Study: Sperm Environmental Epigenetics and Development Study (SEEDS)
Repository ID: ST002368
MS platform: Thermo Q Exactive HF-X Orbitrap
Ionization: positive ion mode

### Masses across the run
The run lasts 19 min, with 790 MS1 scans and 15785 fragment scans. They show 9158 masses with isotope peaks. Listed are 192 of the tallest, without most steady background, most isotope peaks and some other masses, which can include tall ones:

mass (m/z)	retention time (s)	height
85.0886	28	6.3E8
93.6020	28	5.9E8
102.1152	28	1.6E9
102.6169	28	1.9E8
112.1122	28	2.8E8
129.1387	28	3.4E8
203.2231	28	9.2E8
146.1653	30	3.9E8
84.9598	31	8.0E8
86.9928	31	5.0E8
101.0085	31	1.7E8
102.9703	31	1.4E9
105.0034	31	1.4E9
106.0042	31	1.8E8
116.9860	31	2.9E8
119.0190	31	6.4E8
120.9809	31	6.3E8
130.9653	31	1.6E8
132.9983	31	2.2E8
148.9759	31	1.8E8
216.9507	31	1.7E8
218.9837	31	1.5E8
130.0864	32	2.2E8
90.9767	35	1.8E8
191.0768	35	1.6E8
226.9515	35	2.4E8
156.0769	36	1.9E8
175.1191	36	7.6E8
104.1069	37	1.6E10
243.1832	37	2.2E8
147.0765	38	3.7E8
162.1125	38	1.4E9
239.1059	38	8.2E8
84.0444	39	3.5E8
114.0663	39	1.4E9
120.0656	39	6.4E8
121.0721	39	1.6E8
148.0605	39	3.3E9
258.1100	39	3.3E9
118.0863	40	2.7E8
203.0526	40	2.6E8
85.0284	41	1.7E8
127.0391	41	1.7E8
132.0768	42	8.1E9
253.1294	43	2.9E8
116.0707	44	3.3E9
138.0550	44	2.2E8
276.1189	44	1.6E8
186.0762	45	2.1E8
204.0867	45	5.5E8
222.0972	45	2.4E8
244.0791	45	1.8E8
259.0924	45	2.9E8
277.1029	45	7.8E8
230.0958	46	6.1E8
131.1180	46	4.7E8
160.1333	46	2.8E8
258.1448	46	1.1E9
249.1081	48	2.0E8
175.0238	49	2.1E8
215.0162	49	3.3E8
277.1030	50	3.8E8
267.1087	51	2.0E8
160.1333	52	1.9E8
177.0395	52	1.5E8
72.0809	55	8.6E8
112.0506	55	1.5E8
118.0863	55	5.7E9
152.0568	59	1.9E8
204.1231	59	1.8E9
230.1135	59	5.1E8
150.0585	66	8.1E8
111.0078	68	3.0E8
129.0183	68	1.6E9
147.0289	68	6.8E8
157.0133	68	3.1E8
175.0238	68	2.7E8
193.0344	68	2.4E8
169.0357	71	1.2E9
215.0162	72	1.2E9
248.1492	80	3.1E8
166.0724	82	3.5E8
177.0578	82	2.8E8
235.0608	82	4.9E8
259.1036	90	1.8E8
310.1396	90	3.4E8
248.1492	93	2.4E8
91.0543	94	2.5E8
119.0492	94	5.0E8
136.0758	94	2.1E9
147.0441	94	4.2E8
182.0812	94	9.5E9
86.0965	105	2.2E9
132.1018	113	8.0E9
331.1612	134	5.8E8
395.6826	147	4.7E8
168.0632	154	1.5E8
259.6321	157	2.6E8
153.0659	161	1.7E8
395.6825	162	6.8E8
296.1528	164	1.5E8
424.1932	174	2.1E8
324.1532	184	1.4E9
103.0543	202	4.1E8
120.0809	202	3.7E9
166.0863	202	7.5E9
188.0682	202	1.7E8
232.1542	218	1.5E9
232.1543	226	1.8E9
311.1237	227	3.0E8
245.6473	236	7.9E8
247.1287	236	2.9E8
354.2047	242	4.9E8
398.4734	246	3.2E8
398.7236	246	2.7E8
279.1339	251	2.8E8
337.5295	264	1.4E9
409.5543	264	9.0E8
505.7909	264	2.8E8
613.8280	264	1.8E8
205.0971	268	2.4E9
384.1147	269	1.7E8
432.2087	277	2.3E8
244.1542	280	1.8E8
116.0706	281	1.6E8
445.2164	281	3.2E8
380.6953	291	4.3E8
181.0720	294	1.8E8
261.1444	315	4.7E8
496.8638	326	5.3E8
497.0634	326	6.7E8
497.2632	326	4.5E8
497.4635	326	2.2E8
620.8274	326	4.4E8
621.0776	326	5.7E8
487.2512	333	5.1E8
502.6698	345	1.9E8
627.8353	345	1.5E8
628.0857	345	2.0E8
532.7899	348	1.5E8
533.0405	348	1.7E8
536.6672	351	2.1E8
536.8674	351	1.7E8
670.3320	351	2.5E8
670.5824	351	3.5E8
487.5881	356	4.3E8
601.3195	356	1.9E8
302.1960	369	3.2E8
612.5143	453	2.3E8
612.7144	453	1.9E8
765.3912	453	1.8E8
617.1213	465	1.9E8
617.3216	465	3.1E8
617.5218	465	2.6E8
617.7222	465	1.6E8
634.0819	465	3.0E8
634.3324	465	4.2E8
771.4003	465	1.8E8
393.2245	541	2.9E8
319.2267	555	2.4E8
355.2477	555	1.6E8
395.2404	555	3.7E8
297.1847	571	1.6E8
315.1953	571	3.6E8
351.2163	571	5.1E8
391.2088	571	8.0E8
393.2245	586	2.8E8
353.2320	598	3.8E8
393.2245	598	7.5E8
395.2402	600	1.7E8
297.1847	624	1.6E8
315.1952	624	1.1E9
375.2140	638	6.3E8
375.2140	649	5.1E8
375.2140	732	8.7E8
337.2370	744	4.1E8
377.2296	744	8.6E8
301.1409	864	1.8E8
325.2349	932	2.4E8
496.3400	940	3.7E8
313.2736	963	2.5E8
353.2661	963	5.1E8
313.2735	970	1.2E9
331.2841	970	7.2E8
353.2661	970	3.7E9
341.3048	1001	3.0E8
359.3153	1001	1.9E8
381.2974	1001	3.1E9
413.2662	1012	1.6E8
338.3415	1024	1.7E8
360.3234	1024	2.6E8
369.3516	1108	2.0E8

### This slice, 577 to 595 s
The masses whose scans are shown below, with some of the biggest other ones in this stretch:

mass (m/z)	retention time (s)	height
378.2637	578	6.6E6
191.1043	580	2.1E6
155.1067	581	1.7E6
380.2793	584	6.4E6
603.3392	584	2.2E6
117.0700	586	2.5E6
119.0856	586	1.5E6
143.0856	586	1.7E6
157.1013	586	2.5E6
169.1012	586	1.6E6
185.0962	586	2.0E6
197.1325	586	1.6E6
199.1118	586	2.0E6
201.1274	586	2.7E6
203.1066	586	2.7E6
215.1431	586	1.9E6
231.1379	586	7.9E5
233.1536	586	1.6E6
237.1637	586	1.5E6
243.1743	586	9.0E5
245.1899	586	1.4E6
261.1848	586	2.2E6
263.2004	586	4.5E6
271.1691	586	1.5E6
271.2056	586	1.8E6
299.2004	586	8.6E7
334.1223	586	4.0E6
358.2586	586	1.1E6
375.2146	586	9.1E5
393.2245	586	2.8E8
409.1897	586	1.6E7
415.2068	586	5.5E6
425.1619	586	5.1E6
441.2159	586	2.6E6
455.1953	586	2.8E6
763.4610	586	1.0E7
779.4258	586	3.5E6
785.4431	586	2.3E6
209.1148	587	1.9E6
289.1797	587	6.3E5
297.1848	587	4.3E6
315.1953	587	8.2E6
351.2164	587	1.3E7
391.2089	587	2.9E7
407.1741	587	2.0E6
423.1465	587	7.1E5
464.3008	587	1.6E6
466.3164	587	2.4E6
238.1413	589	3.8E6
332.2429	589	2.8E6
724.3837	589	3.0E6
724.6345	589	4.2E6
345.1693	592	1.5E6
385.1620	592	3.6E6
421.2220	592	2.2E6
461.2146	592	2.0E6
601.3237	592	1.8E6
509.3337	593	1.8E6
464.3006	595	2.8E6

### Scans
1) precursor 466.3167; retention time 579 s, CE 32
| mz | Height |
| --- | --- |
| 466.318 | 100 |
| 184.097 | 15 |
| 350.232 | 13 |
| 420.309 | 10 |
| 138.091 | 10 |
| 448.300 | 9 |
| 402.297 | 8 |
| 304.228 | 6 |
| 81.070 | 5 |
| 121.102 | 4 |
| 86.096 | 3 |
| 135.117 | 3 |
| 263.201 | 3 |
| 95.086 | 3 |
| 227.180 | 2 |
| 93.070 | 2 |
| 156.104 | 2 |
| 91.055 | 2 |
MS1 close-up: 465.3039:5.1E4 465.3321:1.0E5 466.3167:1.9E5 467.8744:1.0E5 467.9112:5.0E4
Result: Composition C26H44NO6+; not identified further. A better scan would help confirm this.
Peak formulas, by exact mass:
  466.318 C26H44NO6+ (precursor)
  350.232 C20H32NO4+
  304.228 C19H30NO2+
  263.201 C17H27O2+
  227.180 C17H23+
  184.097 C9H14NO3+
  138.091 C8H12NO+
  135.117 C10H15+
  121.102 C9H13+
  95.086 C7H11+
  93.070 C7H9+
  91.055 C7H7+
  86.096 C5H12N+
  81.070 C6H9+

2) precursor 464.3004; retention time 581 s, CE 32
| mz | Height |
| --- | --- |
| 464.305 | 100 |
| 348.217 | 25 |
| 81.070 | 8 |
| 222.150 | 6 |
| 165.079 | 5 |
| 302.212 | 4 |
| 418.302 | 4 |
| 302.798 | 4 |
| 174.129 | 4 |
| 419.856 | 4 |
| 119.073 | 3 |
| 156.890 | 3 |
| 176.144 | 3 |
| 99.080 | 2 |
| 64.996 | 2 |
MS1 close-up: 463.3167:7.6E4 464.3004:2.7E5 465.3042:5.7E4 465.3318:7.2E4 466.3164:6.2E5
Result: Small ions: 99.080 C6H11O+, 81.070 C6H9+.

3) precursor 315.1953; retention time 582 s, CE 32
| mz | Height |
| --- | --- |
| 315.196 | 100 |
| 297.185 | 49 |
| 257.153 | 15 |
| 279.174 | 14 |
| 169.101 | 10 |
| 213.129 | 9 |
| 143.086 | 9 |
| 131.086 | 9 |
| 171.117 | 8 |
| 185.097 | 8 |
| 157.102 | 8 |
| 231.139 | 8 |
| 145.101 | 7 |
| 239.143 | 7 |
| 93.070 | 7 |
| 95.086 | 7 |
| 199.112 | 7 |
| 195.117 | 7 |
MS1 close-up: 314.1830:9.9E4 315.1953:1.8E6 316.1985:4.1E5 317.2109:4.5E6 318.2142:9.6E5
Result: Composition C20H27O3+; not identified further.
Peak formulas, by exact mass:
  315.196 C20H27O3+ (precursor)
  297.185 C20H25O2+
  279.174 C20H23O+
  257.153 C17H21O2+
  239.143 C17H19O+
  231.139 C15H19O2+
  199.112 C14H15O+
  195.117 C15H15+
  185.097 C13H13O+
  171.117 C13H15+
  169.101 C13H13+
  157.102 C12H13+
  145.101 C11H13+
  143.086 C11H11+
  131.086 C10H11+
  95.086 C7H11+
  93.070 C7H9+

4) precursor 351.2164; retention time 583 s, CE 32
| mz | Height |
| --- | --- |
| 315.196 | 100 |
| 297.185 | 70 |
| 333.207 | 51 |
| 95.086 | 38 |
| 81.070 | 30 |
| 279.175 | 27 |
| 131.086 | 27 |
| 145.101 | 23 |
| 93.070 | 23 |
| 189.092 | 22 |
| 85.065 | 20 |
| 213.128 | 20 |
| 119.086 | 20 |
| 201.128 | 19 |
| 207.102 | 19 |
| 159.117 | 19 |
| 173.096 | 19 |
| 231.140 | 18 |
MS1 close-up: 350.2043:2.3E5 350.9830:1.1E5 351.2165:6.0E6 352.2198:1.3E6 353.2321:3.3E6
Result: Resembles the [M+H-H2O]+ spectrum of dinoprost (CCCCCC(O)C=CC1C(O)CC(O)C1CC=CCCCC(=O)O, m/z 337.2373); the precursor differs by +O -H2. Ion formula C20H31O5+. The link is tentative.
Peak formulas, by exact mass:
  333.207 C20H29O4+
  315.196 C20H27O3+
  297.185 C20H25O2+
  189.092 C12H13O2+
  145.101 C11H13+
  131.086 C10H11+
  119.086 C9H11+
  95.086 C7H11+
  93.070 C7H9+
  85.065 C5H9O+
  81.070 C6H9+

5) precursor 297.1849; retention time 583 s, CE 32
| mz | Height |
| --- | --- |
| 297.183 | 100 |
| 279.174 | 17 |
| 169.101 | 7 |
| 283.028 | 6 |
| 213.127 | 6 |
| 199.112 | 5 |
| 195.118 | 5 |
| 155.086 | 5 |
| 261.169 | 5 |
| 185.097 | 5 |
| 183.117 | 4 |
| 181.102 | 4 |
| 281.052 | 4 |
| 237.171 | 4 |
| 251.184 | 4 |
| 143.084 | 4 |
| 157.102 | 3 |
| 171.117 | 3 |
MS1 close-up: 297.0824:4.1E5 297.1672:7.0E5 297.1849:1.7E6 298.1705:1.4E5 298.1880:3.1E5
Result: Precursor loses H2O to 279.174. Small ions: 171.117 C13H15+, 169.101 C13H13+, 157.102 C12H13+, 155.086 C12H11+.

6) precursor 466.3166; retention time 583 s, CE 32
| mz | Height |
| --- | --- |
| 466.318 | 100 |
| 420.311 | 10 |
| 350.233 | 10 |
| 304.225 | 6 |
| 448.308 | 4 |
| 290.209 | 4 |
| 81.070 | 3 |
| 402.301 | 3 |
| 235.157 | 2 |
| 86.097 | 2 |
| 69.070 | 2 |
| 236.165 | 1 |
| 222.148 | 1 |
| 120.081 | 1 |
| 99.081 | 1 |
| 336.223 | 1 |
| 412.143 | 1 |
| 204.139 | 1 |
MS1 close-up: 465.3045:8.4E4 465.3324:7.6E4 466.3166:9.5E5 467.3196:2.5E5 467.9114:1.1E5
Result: Composition C26H44NO6+; not identified further.
Peak formulas, by exact mass:
  466.318 C26H44NO6+ (precursor)
  448.308 C26H42NO5+
  420.311 C25H42NO4+
  402.301 C25H40NO3+
  350.233 C20H32NO4+
  236.165 C14H22NO2+
  235.157 C14H21NO2+•
  222.148 C13H20NO2+
  204.139 C13H18NO+
  120.081 C8H10N+
  99.081 C6H11O+
  86.097 C5H12N+
  81.070 C6H9+
  69.070 C5H9+

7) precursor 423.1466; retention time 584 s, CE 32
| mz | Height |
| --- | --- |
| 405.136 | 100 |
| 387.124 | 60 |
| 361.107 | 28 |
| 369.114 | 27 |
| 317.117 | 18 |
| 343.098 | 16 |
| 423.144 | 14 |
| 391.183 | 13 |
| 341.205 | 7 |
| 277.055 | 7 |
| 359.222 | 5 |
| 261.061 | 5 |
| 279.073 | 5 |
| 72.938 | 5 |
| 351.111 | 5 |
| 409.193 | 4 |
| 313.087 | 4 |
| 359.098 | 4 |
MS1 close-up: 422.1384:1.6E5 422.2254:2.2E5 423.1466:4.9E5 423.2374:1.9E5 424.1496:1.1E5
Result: Precursor loses H2O to 405.136. Formula candidates: C19H21F2N4O5+ 0.10.

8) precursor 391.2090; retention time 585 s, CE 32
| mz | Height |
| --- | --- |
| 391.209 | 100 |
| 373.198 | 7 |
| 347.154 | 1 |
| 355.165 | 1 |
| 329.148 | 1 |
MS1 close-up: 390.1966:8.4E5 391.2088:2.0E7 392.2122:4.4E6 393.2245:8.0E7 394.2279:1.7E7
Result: Best ion formula, uncertain: C20H32NaO6+.
Peak formulas, by exact mass:
  391.209 C20H32NaO6+ (precursor)
  373.198 C20H30NaO5+

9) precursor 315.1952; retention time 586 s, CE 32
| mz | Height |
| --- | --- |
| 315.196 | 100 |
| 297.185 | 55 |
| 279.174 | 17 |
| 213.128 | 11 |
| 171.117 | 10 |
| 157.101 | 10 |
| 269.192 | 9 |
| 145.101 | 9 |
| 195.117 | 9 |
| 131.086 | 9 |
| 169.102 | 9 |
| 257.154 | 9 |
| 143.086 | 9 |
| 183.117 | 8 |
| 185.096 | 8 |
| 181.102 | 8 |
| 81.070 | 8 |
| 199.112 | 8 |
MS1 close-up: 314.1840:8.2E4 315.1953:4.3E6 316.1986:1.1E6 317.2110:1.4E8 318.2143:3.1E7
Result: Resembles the [M+H-H2O]+ spectrum of prostaglandin J2 (CCCCCC(O)C=CC1=C(C=CCCCCC(=O)O)CCC1=O, m/z 317.2111); the precursor differs by -H2. That gives C20H27O3+. The link is tentative.
Peak formulas, by exact mass:
  315.196 C20H27O3+ (precursor)
  297.185 C20H25O2+
  279.174 C20H23O+
  213.128 C15H17O+
  199.112 C14H15O+
  195.117 C15H15+
  185.096 C13H13O+
  183.117 C14H15+
  181.102 C14H13+
  171.117 C13H15+
  169.102 C13H13+
  157.101 C12H13+
  145.101 C11H13+
  143.086 C11H11+
  131.086 C10H11+
  81.070 C6H9+

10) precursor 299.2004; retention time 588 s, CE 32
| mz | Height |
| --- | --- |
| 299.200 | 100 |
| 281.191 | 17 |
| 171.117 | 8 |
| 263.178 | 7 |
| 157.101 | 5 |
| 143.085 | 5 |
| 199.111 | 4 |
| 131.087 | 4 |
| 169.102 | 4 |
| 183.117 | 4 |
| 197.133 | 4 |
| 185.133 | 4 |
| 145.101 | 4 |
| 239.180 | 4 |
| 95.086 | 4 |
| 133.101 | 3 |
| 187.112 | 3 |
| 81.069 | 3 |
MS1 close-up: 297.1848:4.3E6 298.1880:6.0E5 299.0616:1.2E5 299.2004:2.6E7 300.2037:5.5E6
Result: Composition C20H27O2+; not identified further.
Peak formulas, by exact mass:
  299.200 C20H27O2+ (precursor)
  281.191 C20H25O+
  239.180 C18H23+
  197.133 C15H17+
  187.112 C13H15O+
  185.133 C14H17+
  183.117 C14H15+
  171.117 C13H15+
  169.102 C13H13+
  157.101 C12H13+
  145.101 C11H13+
  143.085 C11H11+
  133.101 C10H13+
  95.086 C7H11+
  81.069 C6H9+

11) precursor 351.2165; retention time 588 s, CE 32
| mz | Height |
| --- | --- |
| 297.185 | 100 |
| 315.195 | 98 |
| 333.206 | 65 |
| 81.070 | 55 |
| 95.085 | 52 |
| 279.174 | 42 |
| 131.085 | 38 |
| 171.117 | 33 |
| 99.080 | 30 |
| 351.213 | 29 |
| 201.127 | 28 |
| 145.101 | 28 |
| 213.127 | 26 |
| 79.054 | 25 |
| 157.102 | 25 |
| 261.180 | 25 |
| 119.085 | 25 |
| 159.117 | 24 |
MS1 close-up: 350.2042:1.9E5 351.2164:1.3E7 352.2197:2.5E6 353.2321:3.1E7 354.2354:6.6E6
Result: Likely formula C20H30O5 ([M+H]+, ion C20H31O5+).
Peak formulas, by exact mass:
  351.213 C20H31O5+ (precursor)
  333.206 C20H29O4+
  315.195 C20H27O3+
  297.185 C20H25O2+
  279.174 C20H23O+
  201.127 C14H17O+
  171.117 C13H15+
  159.117 C12H15+
  157.102 C12H13+
  145.101 C11H13+
  131.085 C10H11+
  119.085 C9H11+
  99.080 C6H11O+
  95.085 C7H11+
  81.070 C6H9+
  79.054 C6H7+

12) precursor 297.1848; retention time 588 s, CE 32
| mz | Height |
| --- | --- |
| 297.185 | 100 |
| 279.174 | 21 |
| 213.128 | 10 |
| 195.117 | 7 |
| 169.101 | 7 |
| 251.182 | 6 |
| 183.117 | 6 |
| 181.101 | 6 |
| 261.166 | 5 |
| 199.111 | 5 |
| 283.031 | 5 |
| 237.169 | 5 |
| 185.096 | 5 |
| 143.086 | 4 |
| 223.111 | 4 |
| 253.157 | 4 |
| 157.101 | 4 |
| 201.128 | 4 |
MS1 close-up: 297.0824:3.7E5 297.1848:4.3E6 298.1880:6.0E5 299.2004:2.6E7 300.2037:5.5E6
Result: Composition C20H25O2+; not identified further.
Peak formulas, by exact mass:
  297.185 C20H25O2+ (precursor)
  279.174 C20H23O+
  223.111 C16H15O+
  213.128 C15H17O+
  201.128 C14H17O+
  199.111 C14H15O+
  195.117 C15H15+
  185.096 C13H13O+
  183.117 C14H15+
  181.101 C14H13+
  169.101 C13H13+
  157.101 C12H13+
  143.086 C11H11+

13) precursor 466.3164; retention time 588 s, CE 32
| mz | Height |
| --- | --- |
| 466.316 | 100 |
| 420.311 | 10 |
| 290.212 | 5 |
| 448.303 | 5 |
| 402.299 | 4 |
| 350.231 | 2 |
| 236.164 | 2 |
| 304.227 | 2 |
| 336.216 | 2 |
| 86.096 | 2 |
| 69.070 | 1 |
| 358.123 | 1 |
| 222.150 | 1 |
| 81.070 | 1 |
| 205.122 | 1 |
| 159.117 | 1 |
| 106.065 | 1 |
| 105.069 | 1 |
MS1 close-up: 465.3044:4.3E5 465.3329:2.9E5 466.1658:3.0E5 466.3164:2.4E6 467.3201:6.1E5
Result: Composition C26H44NO6+; not identified further.
Peak formulas, by exact mass:
  466.316 C26H44NO6+ (precursor)
  420.311 C25H42NO4+
  402.299 C25H40NO3+
  336.216 C19H30NO4+
  304.227 C19H30NO2+
  290.212 C18H28NO2+
  236.164 C14H22NO2+
  222.150 C13H20NO2+
  205.122 C13H17O2+
  159.117 C12H15+
  106.065 C7H8N+
  105.069 C8H9+
  86.096 C5H12N+
  81.070 C6H9+
  69.070 C5H9+

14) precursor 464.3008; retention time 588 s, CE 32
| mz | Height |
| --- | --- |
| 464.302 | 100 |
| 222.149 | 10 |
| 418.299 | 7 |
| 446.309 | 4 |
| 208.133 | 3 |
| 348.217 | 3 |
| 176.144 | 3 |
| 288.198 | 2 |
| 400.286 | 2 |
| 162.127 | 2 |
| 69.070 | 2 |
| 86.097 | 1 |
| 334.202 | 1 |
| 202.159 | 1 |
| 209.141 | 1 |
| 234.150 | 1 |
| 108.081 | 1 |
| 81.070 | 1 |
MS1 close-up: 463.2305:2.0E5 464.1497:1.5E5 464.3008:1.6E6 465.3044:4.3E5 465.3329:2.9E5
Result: Likely formula C26H41NO6 ([M+H]+, ion C26H42NO6+).
Peak formulas, by exact mass:
  464.302 C26H42NO6+ (precursor)
  400.286 C25H38NO3+
  348.217 C20H30NO4+
  334.202 C19H28NO4+
  234.150 C14H20NO2+
  222.149 C13H20NO2+
  209.141 C12H19NO2+•
  208.133 C12H18NO2+
  202.159 C14H20N+
  176.144 C12H18N+
  162.127 C11H16N+
  108.081 C7H10N+
  86.097 C5H12N+
  81.070 C6H9+
  69.070 C5H9+

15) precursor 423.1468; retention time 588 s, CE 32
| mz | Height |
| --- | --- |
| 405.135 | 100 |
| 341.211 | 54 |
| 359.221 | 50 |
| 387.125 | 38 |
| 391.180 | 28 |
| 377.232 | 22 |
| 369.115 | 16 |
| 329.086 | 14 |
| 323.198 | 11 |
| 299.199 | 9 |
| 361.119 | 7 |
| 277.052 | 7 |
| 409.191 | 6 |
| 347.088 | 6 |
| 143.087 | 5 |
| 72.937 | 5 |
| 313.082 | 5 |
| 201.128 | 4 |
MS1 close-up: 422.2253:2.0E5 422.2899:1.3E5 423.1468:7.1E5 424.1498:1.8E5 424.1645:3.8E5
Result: Precursor loses 2 H2O to 387.125, 3 H2O to 369.115.

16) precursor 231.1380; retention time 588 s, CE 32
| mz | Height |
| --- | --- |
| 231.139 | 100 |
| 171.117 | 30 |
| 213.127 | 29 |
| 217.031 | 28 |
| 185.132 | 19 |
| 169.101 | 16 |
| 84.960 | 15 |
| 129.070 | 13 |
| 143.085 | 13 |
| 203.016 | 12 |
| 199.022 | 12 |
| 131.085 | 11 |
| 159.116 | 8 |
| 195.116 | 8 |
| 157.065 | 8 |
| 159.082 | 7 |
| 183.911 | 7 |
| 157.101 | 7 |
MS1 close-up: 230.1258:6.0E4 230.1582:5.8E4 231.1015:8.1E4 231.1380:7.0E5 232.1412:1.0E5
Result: Composition C15H19O2+; not identified further.
Peak formulas, by exact mass:
  231.139 C15H19O2+ (precursor)
  213.127 C15H17O+
  185.132 C14H17+
  171.117 C13H15+
  169.101 C13H13+
  159.116 C12H15+
  157.101 C12H13+
  157.065 C11H9O+
  143.085 C11H11+
  131.085 C10H11+
  129.070 C10H9+

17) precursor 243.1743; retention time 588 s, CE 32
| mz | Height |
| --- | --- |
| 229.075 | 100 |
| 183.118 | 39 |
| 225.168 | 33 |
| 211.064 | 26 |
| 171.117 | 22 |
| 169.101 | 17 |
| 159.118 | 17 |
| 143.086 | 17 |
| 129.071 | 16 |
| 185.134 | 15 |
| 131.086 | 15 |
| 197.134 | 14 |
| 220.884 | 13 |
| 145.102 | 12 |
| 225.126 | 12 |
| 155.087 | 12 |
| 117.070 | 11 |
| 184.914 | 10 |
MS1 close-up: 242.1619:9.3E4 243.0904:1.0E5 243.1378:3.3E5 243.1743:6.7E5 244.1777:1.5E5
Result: Small ions: 171.117 C13H15+, 169.101 C13H13+, 159.118 C12H15+, 145.102 C11H13+, 143.086 C11H11+, 131.086 C10H11+, 117.070 C9H9+.

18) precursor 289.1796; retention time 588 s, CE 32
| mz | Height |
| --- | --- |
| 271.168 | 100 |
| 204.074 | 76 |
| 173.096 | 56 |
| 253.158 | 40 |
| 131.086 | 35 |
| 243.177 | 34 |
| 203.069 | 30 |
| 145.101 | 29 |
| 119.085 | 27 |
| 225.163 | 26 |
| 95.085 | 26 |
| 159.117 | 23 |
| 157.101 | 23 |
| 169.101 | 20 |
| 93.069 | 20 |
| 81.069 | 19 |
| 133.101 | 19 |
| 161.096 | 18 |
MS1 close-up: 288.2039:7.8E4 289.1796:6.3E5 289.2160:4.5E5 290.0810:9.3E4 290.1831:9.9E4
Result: Composition C18H25O3+; not identified further.
Structure candidates, most likely first:
  CCC1OC(=O)CCCCC=CCC#CC2C1CC1OC12 as [M+H]+: 0.08
  CCC=CCC1C(=O)C=CC1CC#CCCCCC(=O)O as [M+H]+: 0.06
  CCC(O)C=CC1C(=O)C=CC1CC=CCCCCC(=O)O as [M+H-H2O]+: 0.06
  something else: 0.80
Peak formulas, by exact mass:
  253.158 C18H21O+
  203.069 C12H11O3+
  173.096 C12H13O+
  169.101 C13H13+
  161.096 C11H13O+
  159.117 C12H15+
  157.101 C12H13+
  145.101 C11H13+
  133.101 C10H13+
  131.086 C10H11+
  119.085 C9H11+
  95.085 C7H11+
  93.069 C7H9+
  81.069 C6H9+

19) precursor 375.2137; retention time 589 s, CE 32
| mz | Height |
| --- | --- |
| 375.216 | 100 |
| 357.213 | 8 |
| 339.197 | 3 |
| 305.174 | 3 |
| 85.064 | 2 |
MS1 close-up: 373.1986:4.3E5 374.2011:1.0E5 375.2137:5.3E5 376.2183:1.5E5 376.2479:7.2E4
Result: Composition C20H32NaO5+; not identified further. This ion alone may not settle the call.

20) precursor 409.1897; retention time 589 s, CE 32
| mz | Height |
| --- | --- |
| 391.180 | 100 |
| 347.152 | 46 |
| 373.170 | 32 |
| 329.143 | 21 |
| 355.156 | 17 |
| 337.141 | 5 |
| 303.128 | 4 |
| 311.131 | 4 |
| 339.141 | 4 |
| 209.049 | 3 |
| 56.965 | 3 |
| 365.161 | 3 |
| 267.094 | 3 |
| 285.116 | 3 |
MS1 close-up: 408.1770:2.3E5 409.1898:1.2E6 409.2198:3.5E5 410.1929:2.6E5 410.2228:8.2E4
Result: Reads as metal adduct ion.

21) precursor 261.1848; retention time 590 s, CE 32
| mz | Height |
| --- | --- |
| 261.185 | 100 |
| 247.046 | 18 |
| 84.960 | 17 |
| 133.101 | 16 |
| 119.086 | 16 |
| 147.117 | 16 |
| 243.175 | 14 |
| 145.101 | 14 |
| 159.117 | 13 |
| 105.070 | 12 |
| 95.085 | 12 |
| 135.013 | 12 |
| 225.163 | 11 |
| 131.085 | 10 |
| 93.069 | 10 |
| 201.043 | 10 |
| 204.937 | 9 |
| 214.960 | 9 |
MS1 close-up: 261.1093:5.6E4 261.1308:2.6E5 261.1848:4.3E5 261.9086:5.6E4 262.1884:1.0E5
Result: Composition C17H25O2+; not identified further.

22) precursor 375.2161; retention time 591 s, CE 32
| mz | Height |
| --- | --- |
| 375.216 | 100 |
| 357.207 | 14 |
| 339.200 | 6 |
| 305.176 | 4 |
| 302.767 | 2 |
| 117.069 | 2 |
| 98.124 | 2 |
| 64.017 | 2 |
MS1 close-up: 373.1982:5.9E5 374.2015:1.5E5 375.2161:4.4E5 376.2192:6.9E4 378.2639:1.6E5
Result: Best ion formula, uncertain: C22H31O5+. This ion alone may not settle the call.
Peak formulas, by exact mass:
  375.216 C22H31O5+ (precursor)
  357.207 C22H29O4+
  305.176 C18H25O4+
  117.069 C9H9+

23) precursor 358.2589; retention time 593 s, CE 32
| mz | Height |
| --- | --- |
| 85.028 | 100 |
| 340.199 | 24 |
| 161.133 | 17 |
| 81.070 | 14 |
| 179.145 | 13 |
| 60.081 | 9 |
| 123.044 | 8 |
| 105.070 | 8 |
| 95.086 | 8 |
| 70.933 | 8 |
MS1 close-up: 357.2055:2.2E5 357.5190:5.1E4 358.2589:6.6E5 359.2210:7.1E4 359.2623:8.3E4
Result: [M+H]+ of CAR 12:1;O, C19H35NO5 (rule-based lipid annotation). The places of the oxygens and of any double bond are not determined.
Peak formulas, by exact mass:
  161.133 C12H17+
  123.044 C7H7O2+
  105.070 C8H9+
  95.086 C7H11+
  85.028 C4H5O2+
  81.070 C6H9+
  60.081 C3H10N+

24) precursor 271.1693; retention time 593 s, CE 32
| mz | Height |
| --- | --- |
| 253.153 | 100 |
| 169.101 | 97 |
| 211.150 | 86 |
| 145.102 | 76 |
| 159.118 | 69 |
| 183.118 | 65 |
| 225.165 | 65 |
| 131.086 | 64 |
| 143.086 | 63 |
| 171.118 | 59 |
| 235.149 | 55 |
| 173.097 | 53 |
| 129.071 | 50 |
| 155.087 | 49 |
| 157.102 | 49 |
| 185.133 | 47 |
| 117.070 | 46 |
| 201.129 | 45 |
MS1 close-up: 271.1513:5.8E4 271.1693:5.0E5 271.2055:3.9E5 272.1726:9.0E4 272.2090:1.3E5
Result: Composition C18H23O2+; not identified further. The spectrum may be mixed.
Peak formulas, by exact mass:
  235.149 C18H19+
  225.165 C17H21+
  185.133 C14H17+
  183.118 C14H15+
  173.097 C12H13O+
  171.118 C13H15+
  169.101 C13H13+
  159.118 C12H15+
  157.102 C12H13+
  145.102 C11H13+
  143.086 C11H11+
  131.086 C10H11+
  117.070 C9H9+

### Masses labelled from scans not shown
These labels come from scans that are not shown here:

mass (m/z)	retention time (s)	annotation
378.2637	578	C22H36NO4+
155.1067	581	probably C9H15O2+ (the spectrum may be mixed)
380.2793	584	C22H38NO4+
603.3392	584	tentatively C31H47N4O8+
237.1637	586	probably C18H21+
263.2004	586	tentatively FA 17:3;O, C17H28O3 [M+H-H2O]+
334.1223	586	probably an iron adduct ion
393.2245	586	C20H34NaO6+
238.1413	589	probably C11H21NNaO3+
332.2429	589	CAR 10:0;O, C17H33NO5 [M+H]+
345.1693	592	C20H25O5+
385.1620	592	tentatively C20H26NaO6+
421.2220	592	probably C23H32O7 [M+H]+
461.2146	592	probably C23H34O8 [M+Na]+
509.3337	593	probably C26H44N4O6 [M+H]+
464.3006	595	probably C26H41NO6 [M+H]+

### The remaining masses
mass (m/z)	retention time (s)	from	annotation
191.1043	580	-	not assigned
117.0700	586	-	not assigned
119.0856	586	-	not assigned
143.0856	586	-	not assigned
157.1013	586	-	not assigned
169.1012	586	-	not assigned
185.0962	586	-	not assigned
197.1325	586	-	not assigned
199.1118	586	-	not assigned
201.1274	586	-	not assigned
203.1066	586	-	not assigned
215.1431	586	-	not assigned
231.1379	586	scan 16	C15H19O2+
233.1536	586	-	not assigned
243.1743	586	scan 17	not assigned
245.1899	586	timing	probably [M+H-2H2O]+ of the molecule that gives 263.2004 (tentatively FA 17:3;O)
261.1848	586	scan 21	probably C17H25O2+
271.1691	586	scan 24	C18H23O2+ (the spectrum may be mixed)
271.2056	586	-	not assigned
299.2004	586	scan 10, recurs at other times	C20H27O2+ (perhaps background, or a peak's tail)
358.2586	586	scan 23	CAR 12:1;O, C19H35NO5 [M+H]+
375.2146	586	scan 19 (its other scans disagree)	probably C20H32NaO5+
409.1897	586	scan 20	probably a metal adduct ion
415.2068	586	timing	probably [M+2Na-H]+ of the molecule that gives 393.2245 (C20H34O6)
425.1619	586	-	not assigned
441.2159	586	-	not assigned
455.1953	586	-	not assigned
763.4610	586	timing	probably [2M+Na]+ of the molecule that gives 393.2245 (C20H34O6)
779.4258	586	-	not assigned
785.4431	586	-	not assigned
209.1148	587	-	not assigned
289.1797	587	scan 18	C18H25O3+
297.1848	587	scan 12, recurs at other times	C20H25O2+ (perhaps background, or a peak's tail)
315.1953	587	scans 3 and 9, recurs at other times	C20H27O3+ (perhaps background, or a peak's tail)
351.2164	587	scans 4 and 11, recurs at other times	probably C20H30O5 [M+H]+ (perhaps background, or a peak's tail)
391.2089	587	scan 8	tentatively C20H32NaO6+
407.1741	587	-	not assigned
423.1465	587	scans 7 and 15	not assigned
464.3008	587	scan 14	probably C26H41NO6 [M+H]+
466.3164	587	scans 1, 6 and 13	probably C26H44NO6+
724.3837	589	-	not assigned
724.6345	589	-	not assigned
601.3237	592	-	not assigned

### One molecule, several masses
- At 586 s, 2 masses probably come from one molecule, tentatively FA 17:3;O (C17H28O3): 263.2004 [M+H-H2O]+ and 245.1899 [M+H-2H2O]+.
- At 586 s, 3 masses probably come from one molecule, C20H34O6: 393.2245 [M+Na]+, 415.2068 [M+2Na-H]+ and 763.4610 [2M+Na]+.